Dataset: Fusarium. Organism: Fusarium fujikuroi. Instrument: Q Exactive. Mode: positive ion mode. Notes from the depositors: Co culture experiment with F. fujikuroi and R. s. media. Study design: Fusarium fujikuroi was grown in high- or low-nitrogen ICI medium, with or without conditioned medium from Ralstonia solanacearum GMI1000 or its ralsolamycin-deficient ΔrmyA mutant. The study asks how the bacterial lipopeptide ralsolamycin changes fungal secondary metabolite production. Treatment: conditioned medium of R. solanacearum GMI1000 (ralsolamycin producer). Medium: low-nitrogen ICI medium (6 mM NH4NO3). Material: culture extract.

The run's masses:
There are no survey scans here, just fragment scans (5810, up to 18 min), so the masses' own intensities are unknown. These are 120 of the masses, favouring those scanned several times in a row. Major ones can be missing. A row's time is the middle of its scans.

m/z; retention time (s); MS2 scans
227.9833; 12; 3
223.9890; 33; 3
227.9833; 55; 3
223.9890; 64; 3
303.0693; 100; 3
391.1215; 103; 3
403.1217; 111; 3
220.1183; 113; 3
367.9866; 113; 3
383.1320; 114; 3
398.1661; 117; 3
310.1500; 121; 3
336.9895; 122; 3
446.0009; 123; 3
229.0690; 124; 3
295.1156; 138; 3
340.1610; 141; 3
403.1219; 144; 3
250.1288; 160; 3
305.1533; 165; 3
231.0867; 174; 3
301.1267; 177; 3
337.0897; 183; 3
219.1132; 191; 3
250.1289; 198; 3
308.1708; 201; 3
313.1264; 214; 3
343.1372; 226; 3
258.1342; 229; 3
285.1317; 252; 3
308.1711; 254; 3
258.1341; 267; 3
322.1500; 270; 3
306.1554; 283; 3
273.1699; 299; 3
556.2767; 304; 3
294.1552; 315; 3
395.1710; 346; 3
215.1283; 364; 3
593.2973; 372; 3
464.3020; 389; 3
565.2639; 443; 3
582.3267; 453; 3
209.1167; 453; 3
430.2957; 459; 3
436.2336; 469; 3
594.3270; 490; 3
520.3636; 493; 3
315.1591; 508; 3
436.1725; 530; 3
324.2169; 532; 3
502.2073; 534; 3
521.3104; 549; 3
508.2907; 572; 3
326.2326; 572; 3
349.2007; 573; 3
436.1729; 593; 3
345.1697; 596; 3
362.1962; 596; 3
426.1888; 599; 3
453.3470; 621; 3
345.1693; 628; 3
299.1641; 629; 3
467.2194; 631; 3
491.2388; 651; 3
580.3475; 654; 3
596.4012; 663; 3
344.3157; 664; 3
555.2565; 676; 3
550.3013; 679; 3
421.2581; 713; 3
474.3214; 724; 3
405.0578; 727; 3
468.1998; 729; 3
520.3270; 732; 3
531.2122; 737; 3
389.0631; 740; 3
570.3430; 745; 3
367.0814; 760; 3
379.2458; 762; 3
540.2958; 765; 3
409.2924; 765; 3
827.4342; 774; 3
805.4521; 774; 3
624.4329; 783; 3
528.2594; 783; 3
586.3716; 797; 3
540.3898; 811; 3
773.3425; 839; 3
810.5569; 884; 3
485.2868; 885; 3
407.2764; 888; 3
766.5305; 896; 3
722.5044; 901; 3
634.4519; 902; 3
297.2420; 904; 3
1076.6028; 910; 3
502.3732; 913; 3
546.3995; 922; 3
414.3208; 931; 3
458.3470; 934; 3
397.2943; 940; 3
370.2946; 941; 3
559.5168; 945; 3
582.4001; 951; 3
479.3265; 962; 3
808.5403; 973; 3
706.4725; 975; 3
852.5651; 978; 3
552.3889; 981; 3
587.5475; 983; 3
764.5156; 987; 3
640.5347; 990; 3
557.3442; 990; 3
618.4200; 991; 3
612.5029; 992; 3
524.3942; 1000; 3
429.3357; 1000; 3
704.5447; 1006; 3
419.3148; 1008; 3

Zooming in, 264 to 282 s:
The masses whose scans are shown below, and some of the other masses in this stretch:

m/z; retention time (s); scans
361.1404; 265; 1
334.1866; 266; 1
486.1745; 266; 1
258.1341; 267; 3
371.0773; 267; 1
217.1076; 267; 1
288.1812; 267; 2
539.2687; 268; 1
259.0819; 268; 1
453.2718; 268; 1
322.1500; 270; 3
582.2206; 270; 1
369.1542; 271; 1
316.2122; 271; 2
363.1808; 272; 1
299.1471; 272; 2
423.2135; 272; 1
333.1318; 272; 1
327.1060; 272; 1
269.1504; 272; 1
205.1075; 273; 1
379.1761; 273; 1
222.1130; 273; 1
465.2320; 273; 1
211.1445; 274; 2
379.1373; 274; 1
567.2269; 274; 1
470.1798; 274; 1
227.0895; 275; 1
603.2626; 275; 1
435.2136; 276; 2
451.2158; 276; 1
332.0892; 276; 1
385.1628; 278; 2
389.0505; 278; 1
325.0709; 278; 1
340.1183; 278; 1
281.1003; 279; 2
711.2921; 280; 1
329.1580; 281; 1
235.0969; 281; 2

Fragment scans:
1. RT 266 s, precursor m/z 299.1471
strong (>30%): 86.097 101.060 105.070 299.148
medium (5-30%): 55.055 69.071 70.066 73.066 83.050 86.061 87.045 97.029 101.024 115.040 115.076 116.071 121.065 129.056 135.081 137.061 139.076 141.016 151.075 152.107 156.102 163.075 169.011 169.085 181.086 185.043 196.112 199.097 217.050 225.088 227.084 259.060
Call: Low-mass fragments fit 129.056 C6H9O3+, 116.071 C5H10NO2+, 115.076 C6H11O2+, 115.040 C5H7O3+, 105.070 C8H9+, 101.060 C5H9O2+, 101.024 C4H5O3+, 97.029 C5H5O2+, 87.045 C4H7O2+, 86.097 C5H12N+, 86.061 C4H8NO+, 83.050 C5H7O+, 73.066 C4H9O+, 69.071 C5H9+. No formula scored well. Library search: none.

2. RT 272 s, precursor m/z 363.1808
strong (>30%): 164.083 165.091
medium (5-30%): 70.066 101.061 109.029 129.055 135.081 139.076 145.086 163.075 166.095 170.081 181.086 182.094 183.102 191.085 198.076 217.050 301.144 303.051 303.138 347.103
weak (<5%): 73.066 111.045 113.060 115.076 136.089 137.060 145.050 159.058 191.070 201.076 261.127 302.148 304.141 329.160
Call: Low-mass fragments fit 129.055 C6H9O3+, 109.029 C6H5O2+, 101.061 C5H9O2+, 70.066 C4H8N+. No formula scored well. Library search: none.

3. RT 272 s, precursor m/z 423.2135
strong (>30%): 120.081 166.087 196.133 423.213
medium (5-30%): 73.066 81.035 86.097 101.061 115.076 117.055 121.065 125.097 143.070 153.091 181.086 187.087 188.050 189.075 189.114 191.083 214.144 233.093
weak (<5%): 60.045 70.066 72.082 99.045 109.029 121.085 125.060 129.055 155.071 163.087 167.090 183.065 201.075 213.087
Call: Ranked ion formulas (unconfirmed): C21H31N2O7+, score 0.61. If right, neutral C21H30N2O7, [M+H]+. If C21H31N2O7+: peaks explained: 233.093 C12H13N2O3+, 214.144 C11H20NO3+, 213.087 C9H13N2O4+, 201.075 C9H13O5+, 196.133 C11H18NO2+, 191.083 C10H11N2O2+, 189.075 C8H13O5+, 187.087 C11H11N2O+, 183.065 C9H11O4+, 181.086 C10H13O3+, 166.087 C9H12NO2+, 163.087 C9H11N2O+, 155.071 C8H11O3+, 153.091 C9H13O2+, 143.070 C7H11O3+, 129.055 C6H9O3+, 125.097 C8H13O+, 125.060 C7H9O2+, 120.081 C8H10N+, 117.055 C5H9O3+, 115.076 C6H11O2+, 109.029 C6H5O2+, 101.061 C5H9O2+, 99.045 C5H7O2+, 86.097 C5H12N+, 81.035 C5H5O+, 73.066 C4H9O+, 72.082 C4H10N+, 70.066 C4H8N+, 60.045 C2H6NO+. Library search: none.

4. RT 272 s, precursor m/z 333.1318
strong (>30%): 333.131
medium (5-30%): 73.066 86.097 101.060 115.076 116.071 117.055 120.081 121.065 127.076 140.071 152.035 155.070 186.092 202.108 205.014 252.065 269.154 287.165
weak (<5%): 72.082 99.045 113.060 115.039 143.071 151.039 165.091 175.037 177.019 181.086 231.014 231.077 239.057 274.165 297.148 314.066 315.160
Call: Low-mass fragments fit 127.076 C7H11O2+, 120.081 C8H10N+, 117.055 C5H9O3+, 116.071 C5H10NO2+, 115.076 C6H11O2+, 115.039 C5H7O3+, 101.060 C5H9O2+, 99.045 C5H7O2+, 86.097 C5H12N+, 73.066 C4H9O+, 72.082 C4H10N+. Often a marker: 120.081 (phenylalanine immonium), 86.097 (leucine or isoleucine immonium); isomers are possible. No formula scored well. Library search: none.

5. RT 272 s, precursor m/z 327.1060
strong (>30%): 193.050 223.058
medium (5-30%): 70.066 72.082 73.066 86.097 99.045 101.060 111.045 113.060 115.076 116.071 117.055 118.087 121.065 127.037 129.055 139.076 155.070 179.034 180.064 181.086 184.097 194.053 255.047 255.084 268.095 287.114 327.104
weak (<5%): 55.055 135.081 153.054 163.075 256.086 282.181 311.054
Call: Low-mass fragments fit 129.055 C6H9O3+, 118.087 C5H12NO2+, 117.055 C5H9O3+, 116.071 C5H10NO2+, 115.076 C6H11O2+, 111.045 C6H7O2+, 101.060 C5H9O2+, 99.045 C5H7O2+, 86.097 C5H12N+, 73.066 C4H9O+, 70.066 C4H8N+. No formula scored well. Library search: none.

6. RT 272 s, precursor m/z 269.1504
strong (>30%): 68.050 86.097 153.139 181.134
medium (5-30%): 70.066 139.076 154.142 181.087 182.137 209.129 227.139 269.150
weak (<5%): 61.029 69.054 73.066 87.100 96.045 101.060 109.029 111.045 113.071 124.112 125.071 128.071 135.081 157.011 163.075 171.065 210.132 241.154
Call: Likely formula C13H20N2O4 ([M+H]+, ion C13H21N2O4+). (p = 0.79).
Assigned peaks:
- 269.150 = C13H21N2O4+ precursor
- 227.139 = C11H19N2O3+ (loss of C2H2O)
- 209.129 = C11H17N2O2+ (loss of C2H4O2)
- 181.134 = C10H17N2O+ (loss of C3H4O3)
- 181.087 = C10H13O3+ (loss of C3H8N2O)
- 153.139 = C9H17N2+ (loss of C4H4O4)
- 139.076 = C8H11O2+ (loss of C5H10N2O2)
- 86.097 = C5H12N+ (loss of C8H9NO4)
- 70.066 = C4H8N+ (loss of C9H13NO4)
- 68.050 = C4H6N+

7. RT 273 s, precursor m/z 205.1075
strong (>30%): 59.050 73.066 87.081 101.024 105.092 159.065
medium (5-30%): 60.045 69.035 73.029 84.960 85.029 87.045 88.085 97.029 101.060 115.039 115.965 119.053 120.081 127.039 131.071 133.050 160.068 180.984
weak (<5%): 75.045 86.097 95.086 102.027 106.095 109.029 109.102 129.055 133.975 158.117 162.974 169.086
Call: Likely formula C9H16O5 ([M+H]+, ion C9H17O5+). (p = 0.91).
Assigned peaks:
- 169.086 = C9H13O3+ (loss of 2 H2O)
- 159.065 = C7H11O4+ (loss of C2H6O)
- 133.050 = C5H9O4+ (loss of C4H8O)
- 131.071 = C6H11O3+ (loss of C3H6O2)
- 127.039 = C6H7O3+
- 115.039 = C5H7O3+ (loss of C4H10O2)
- 105.092 = C5H13O2+ (loss of C4H4O3)
- 101.060 = C5H9O2+ (loss of C4H8O3)
- 101.024 = C4H5O3+ (loss of C5H12O2)
- 97.029 = C5H5O2+
- 87.081 = C5H11O+ (loss of C4H6O4)
- 87.045 = C4H7O2+ (loss of C5H10O3)
- 85.029 = C4H5O2+ (loss of C5H12O3)
- 73.066 = C4H9O+ (loss of C5H8O4)
- 73.029 = C3H5O2+ (loss of C6H12O3)
- 69.035 = C4H5O+ (loss of C5H12O4)
- 59.050 = C3H7O+ (loss of C6H10O4)

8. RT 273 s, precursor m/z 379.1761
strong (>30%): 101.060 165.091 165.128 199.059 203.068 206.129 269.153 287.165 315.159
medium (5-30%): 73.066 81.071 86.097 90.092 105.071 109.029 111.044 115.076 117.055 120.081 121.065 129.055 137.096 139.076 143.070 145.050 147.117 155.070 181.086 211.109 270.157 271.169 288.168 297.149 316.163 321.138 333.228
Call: Low-mass fragments fit 147.117 C11H15+, 120.081 C8H10N+, 117.055 C5H9O3+, 115.076 C6H11O2+, 111.044 C6H7O2+, 105.071 C8H9+, 101.060 C5H9O2+, 90.092 C4H12NO+, 86.097 C5H12N+, 81.071 C6H9+, 73.066 C4H9O+. Often a marker: 86.097 (leucine or isoleucine immonium); isomers are possible. No formula scored well. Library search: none.

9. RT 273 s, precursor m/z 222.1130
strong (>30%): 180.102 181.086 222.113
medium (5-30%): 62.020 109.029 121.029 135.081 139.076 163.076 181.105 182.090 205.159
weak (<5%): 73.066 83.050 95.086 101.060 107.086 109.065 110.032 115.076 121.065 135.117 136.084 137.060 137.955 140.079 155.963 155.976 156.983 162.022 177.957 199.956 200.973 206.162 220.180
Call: The ion is C12H16NO3+. (p = 0.97).
Assigned peaks:
- 222.113 = C12H16NO3+ precursor
- 181.086 = C10H13O3+ (loss of C2H3N)
- 180.102 = C10H14NO2+ (loss of C2H2O)
- 163.076 = C10H11O2+ (loss of C2H5NO)
- 139.076 = C8H11O2+ (loss of C4H5NO)
- 121.029 = C7H5O2+ (loss of C5H11NO)
- 109.029 = C6H5O2+ (loss of C6H11NO)

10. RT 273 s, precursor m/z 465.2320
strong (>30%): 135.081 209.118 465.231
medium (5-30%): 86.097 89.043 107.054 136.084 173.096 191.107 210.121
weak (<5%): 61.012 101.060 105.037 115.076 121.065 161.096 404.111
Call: Ion formula probably C25H37O6S+. (p = 0.72).
Assigned peaks:
- 465.231 = C25H37O6S+ precursor
- 209.118 = C12H17O3+
- 191.107 = C12H15O2+
- 173.096 = C12H13O+
- 107.054 = C4H11OS+
- 89.043 = C4H9S+

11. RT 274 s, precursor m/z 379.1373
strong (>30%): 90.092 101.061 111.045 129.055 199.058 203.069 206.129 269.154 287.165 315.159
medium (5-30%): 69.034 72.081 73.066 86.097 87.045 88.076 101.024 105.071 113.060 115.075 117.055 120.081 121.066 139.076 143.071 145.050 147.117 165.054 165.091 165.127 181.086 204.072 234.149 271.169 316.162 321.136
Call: Low-mass fragments fit 147.117 C11H15+, 129.055 C6H9O3+, 120.081 C8H10N+, 117.055 C5H9O3+, 113.060 C6H9O2+, 111.045 C6H7O2+, 105.071 C8H9+, 101.061 C5H9O2+, 101.024 C4H5O3+, 90.092 C4H12NO+, 88.076 C4H10NO+, 87.045 C4H7O2+, 86.097 C5H12N+, 73.066 C4H9O+, 72.081 C4H10N+, 69.034 C4H5O+. Often a marker: 120.081 (phenylalanine immonium), 86.097 (leucine or isoleucine immonium); isomers are possible. No formula scored well. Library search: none.

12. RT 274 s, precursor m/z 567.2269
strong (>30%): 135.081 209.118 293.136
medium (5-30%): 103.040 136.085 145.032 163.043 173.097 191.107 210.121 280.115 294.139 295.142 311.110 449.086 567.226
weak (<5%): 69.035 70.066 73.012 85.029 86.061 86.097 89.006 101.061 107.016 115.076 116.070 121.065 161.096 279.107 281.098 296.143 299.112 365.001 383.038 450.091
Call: Low-mass fragments fit 103.040 C4H7O3+. No formula scored well. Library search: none.

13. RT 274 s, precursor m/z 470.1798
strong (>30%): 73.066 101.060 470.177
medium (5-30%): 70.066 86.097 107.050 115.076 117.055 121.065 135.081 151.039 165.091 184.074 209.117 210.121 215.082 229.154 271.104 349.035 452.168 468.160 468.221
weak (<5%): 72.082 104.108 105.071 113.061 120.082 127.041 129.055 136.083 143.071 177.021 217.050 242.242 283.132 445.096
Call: Ion formula probably C23H29NNaO8+. Another ion of the same compound would help confirm this. (p = 0.70).
Assigned peaks:
- 470.177 = C23H29NNaO8+ precursor
- 452.168 = C23H27NNaO7+ (loss of H2O)
- 283.132 = C16H20NaO3+ (loss of C7H9NO5)
- 217.050 = C12H9O4+
- 209.117 = C12H17O3+
- 165.091 = C10H13O2+
- 151.039 = C8H7O3+
- 143.071 = C7H11O3+
- 129.055 = C6H9O3+
- 120.082 = C8H10N+
- 117.055 = C5H9O3+
- 115.076 = C6H11O2+
- 113.061 = C6H9O2+
- 107.050 = C7H7O+
- 105.071 = C8H9+
- 101.060 = C5H9O2+
- 86.097 = C5H12N+
- 73.066 = C4H9O+
- 72.082 = C4H10N+
- 70.066 = C4H8N+

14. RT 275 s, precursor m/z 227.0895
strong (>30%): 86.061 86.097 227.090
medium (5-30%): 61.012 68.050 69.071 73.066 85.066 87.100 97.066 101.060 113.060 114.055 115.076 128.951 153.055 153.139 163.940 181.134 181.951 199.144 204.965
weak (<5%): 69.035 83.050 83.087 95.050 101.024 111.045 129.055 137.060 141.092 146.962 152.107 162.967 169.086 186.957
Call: Appears at about the same time as scan 7, and together they fit one molecule, C9H16O5, as [M+H]+ there and [M+Na]+ here. Without that clue: Low-mass fragments fit 115.076 C6H11O2+, 113.060 C6H9O2+, 101.060 C5H9O2+, 97.066 C6H9O+, 86.061 C4H8NO+, 85.066 C5H9O+, 73.066 C4H9O+, 69.071 C5H9+, 68.050 C4H6N+. No formula scored well. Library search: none.

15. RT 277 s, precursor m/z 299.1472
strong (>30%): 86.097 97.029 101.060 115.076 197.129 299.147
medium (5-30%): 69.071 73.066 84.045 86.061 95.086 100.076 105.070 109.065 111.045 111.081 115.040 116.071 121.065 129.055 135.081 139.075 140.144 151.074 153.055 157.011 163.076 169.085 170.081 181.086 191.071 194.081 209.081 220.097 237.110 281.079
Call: Low-mass fragments fit 140.144 C9H18N+, 129.055 C6H9O3+, 116.071 C5H10NO2+, 115.076 C6H11O2+, 115.040 C5H7O3+, 111.081 C7H11O+, 109.065 C7H9O+, 105.070 C8H9+, 101.060 C5H9O2+, 100.076 C5H10NO+, 97.029 C5H5O2+, 95.086 C7H11+, 86.097 C5H12N+, 86.061 C4H8NO+, 84.045 C4H6NO+, 73.066 C4H9O+. Often a marker: 86.097 (leucine or isoleucine immonium); isomers are possible. No formula scored well. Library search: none.

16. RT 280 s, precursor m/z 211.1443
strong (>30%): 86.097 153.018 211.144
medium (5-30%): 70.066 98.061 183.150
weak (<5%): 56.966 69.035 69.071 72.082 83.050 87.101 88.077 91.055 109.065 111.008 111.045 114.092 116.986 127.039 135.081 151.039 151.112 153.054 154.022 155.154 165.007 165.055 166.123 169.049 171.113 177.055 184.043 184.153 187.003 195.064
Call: The ion is C11H19N2O2+. (p = 1.00). Likely class: Carboxylic acids and derivatives.
Assigned peaks:
- 211.144 = C11H19N2O2+ precursor
- 183.150 = C10H19N2O+ (loss of CO)
- 166.123 = C10H16NO+ (loss of CH3NO)
- 111.045 = C6H7O2+ (loss of C5H12N2)
- 98.061 = C5H8NO+ (loss of C6H11NO)
- 91.055 = C7H7+ (loss of C4H12N2O2)
- 88.077 = C4H10NO+ (loss of C7H9NO)
- 86.097 = C5H12N+ (loss of C6H7NO2)
- 70.066 = C4H8N+ (loss of C7H11NO2)
Structure candidates for C11H18N2O2 [M+H]+, most likely first:
- Cyclo(proline-leucine), CC(C)CC1NC(=O)C2CCCN2C1=O, p=0.25
- not listed, p=0.75

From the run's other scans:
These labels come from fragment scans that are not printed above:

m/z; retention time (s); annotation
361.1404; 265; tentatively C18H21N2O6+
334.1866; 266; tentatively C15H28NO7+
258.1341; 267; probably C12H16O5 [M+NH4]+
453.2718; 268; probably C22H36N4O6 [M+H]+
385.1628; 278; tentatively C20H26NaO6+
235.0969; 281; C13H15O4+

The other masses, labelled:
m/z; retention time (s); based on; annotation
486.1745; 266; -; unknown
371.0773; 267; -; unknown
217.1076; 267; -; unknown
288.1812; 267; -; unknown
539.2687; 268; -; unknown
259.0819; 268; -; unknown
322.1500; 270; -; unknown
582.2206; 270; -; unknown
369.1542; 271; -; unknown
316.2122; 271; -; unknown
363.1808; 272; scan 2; unknown
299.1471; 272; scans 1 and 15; unknown
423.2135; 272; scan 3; unknown
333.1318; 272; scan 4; unknown
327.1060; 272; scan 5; unknown
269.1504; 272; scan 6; probably C13H20N2O4 [M+H]+
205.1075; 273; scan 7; probably C9H16O5 [M+H]+
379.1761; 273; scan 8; unknown
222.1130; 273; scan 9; C12H16NO3+
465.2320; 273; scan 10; tentatively C25H37O6S+
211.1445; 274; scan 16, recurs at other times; C11H19N2O2+ (perhaps background, or a peak's tail)
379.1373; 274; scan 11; unknown
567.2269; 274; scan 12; unknown
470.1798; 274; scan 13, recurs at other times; tentatively C23H29NNaO8+ (perhaps background, or a peak's tail)
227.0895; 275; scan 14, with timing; probably [M+Na]+ of the molecule that gives 205.1075 (C9H16O5)
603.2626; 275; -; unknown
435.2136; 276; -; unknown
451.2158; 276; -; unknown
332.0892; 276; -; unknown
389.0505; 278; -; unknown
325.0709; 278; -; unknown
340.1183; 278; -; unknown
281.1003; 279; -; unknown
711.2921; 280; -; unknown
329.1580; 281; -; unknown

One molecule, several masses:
- At 273 s, 2 masses probably come from one molecule, C9H16O5: 205.1075 [M+H]+ and 227.0895 [M+Na]+.